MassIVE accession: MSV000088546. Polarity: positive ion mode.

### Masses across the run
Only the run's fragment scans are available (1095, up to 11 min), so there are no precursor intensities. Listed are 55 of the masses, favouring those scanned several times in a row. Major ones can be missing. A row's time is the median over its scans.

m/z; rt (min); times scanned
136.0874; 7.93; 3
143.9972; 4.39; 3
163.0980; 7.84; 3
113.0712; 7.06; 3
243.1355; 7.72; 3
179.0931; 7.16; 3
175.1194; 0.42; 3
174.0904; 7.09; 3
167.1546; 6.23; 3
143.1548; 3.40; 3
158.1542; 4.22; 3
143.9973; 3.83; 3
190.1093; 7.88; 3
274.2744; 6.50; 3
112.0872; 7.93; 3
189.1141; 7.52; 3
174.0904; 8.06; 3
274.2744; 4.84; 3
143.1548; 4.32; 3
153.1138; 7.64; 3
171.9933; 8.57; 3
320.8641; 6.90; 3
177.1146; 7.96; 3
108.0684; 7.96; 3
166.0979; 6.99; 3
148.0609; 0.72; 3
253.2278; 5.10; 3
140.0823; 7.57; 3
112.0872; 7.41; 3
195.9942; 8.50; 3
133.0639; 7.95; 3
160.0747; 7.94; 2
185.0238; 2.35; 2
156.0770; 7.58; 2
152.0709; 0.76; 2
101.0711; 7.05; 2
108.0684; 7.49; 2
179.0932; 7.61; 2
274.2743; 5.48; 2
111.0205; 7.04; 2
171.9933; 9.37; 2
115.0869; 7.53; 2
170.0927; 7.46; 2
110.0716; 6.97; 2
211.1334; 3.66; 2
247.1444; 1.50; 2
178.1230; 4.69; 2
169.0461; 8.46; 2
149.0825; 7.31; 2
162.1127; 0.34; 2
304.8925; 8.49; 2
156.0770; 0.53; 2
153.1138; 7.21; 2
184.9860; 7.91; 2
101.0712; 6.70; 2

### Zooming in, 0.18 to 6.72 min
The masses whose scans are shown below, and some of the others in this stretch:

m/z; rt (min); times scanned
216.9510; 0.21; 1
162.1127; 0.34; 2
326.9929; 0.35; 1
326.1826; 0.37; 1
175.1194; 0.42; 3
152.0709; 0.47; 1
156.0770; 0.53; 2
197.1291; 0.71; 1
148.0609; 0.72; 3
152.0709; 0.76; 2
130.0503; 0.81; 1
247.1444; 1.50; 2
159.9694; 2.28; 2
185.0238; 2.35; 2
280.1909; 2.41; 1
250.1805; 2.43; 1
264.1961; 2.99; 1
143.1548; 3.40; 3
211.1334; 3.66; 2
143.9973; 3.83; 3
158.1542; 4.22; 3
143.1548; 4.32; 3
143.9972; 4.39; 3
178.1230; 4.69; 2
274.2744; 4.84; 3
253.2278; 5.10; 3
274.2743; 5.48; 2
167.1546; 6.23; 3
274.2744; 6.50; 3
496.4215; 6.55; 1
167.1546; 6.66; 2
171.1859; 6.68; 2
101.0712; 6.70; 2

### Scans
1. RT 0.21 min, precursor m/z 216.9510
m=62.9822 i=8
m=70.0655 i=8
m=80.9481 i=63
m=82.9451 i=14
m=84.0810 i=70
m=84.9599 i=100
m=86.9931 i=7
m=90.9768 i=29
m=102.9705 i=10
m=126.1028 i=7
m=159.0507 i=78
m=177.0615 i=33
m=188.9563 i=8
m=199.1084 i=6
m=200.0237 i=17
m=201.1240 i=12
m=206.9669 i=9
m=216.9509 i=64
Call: Reads as inorganic or metal-containing ion. This scan alone may not settle the call.

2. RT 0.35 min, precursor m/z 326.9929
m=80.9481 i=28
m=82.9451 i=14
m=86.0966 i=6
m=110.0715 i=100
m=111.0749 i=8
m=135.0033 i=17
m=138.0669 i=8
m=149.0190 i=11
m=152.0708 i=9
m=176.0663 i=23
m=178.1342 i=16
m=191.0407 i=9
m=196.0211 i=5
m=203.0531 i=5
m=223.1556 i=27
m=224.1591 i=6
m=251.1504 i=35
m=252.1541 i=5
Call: Low-mass fragments fit 110.0715 C5H8N3+, 86.0966 C5H12N+. No confident formula. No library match.

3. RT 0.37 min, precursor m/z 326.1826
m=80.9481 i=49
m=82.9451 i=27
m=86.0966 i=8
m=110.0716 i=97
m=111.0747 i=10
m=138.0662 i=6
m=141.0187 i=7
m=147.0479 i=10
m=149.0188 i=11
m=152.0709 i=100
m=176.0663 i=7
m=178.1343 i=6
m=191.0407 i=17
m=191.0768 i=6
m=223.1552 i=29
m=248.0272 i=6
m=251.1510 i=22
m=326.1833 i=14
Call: Likely formula C14H23N5O4 ([M+H]+, ion C14H24N5O4+). Class: Polypeptides.
Peaks:
  86.0966 C5H12N+
  110.0716 C5H8N3+
  138.0662 C6H8N3O+
  141.0187 C6H5O4+
  152.0709 C8H10NO2+
  176.0663 C5H10N3O4+
  178.1343 C10H16N3+
  223.1552 C11H19N4O+
  251.1510 C12H19N4O2+ (C2H5NO2 lost)
  326.1833 precursor
Possible structures for C14H23N5O4 [M+H]+ (probability):
  CC(C)CC(NC(=O)C(N)Cc1cnc[nH]1)C(=O)NCC(=O)O 6%
  CCC(C)C(NC(=O)C(N)Cc1cnc[nH]1)C(=O)NCC(=O)O 5%
  other 89%

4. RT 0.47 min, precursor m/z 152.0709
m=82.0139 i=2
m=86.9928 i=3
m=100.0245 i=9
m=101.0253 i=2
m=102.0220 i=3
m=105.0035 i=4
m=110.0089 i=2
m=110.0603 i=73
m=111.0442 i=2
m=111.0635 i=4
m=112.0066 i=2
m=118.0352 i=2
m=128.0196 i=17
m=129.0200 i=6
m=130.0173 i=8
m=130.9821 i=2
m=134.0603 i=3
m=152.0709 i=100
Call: Ion formula C8H10NO2+; adduct and structure open. Possibly formed in the source.
Peaks:
  110.0603 C6H8NO+ (C2H2O lost)
  134.0603 C8H8NO+ (H2O lost)
  152.0709 precursor

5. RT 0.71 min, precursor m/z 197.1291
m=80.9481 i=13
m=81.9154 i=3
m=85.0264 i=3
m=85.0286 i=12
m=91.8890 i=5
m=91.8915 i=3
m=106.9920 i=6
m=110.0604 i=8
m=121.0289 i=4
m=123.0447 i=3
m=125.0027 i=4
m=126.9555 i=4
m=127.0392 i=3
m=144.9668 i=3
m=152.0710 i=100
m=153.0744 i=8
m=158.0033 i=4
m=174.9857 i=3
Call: Ion formula C10H17N2O2+; adduct and structure open.
Peaks:
  85.0286 C4H5O2+
  110.0604 C6H8NO+ (C4H9NO lost)
  152.0710 C8H10NO2+ (C2H7N lost)
Possible structures for C10H13NO2 [M+NH4]+ (probability):
  phenacetin, CCOc1ccc(NC(C)=O)cc1 21%
  other 79%

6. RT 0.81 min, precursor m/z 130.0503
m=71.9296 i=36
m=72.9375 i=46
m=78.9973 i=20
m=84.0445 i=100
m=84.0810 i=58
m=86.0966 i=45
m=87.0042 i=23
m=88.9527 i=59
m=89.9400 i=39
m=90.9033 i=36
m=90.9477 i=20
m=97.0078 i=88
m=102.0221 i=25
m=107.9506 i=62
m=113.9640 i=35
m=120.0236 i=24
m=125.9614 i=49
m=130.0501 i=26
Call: Likely formula C5H7NO3 ([M+H]+, ion C5H8NO3+). Some main peaks are unassigned, so the spectrum may be mixed.

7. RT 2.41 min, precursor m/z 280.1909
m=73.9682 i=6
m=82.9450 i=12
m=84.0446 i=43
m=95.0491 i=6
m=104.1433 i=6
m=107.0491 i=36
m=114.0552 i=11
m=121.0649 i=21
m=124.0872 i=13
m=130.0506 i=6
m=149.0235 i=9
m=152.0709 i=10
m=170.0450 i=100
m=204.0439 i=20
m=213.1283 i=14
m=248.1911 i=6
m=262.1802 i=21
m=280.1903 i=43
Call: Ion formula probably C16H26NO3+.
Peaks:
  84.0446 C4H6NO+
  95.0491 C6H7O+
  107.0491 C7H7O+
  114.0552 C5H8NO2+
  121.0649 C8H9O+
  130.0506 C5H8NO3+
  149.0235 C8H5O3+
  152.0709 C8H10NO2+
  213.1283 C15H17O+
  262.1802 C16H24NO2+ (H2O lost)
  280.1903 precursor

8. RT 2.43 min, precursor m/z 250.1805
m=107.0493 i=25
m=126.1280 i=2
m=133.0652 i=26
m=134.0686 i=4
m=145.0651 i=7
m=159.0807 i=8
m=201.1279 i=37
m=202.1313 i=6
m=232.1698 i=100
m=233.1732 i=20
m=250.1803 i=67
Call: N,O-Didesvenlafaxine, C15H23NO2, [M+H]+, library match (level 2). SMILES C1CCCCC1(O)C(CNC)c1ccc(O)cc1 Isomers are not excluded.
Peaks:
  107.0493 C7H7O+
  133.0652 C9H9O+
  201.1279 C14H17O+
  232.1698 C15H22NO+ (H2O lost)
  250.1803 precursor

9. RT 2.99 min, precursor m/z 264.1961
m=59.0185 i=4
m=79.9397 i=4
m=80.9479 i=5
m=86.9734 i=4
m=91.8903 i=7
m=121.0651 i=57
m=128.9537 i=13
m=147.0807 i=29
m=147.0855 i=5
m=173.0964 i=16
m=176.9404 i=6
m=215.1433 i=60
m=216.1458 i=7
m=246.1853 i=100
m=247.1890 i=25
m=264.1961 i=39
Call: [M+H]+ of C16H25NO2; best candidate, uncertain: N-Desmethylvenlafaxine, CNCC(c1ccc(OC)cc1)C1(O)CCCCC1.
Peaks:
  121.0651 C8H9O+
  147.0807 C10H11O+
  215.1433 C15H19O+
  246.1853 C16H24NO+ (H2O lost)
  264.1961 precursor
Possible structures for C16H25NO2 [M+H]+ (probability):
  N-Desmethylvenlafaxine, CNCC(c1ccc(OC)cc1)C1(O)CCCCC1 64%
  other 36%

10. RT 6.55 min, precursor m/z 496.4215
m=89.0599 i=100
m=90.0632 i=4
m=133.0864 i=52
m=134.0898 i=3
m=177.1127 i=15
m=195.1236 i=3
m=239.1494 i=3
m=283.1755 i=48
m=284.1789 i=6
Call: Likely formula C26H54O7 ([M+NH4]+, ion C26H58NO7+).
Peaks:
  283.1755 C12H27O7+

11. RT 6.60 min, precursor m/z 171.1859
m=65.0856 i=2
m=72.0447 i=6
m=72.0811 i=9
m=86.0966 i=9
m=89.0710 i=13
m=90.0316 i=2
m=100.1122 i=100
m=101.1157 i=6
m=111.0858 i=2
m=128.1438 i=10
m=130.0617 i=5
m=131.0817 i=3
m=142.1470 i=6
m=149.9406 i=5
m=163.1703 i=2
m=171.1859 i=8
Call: Likely formula C10H22N2 ([M+H]+, ion C10H23N2+).
Peaks:
  72.0811 C4H10N+ (C6H13N lost)
  86.0966 C5H12N+ (C5H11N lost)
  100.1122 C6H14N+ (C4H9N lost)
  128.1438 C8H18N+ (C2H5N lost)
  171.1859 precursor

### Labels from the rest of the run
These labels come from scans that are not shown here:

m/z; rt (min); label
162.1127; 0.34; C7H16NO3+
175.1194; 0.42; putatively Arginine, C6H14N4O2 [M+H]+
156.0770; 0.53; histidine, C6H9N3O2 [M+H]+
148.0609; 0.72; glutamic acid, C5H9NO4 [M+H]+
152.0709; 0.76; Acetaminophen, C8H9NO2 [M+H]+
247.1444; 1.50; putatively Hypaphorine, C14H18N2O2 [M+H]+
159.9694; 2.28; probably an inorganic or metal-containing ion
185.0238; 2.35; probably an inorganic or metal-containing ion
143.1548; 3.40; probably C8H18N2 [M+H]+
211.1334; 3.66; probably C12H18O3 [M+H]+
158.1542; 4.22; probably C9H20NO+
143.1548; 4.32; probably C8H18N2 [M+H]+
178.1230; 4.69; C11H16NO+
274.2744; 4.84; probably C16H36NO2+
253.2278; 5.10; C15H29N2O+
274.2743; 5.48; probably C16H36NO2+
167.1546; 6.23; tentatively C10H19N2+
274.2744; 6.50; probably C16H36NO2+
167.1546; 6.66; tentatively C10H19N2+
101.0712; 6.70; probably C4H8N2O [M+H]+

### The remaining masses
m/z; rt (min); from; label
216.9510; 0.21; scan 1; probably an inorganic or metal-containing ion
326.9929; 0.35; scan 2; unassigned
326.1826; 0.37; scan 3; probably C14H23N5O4 [M+H]+
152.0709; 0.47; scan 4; C8H10NO2+
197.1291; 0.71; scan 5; C10H17N2O2+
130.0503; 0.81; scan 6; probably C5H7NO3 [M+H]+ (the spectrum may be mixed)
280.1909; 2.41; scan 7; tentatively C16H26NO3+
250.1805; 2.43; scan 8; putatively N,O-Didesvenlafaxine, C15H23NO2 [M+H]+
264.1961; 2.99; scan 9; tentatively N-Desmethylvenlafaxine, C16H25NO2 [M+H]+
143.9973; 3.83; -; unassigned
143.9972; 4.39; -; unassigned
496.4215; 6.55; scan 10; probably C26H54O7 [M+NH4]+, in a PEG-type series, so probably a contaminant
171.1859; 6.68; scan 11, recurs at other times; probably C10H22N2 [M+H]+ (perhaps background, or a peak's tail)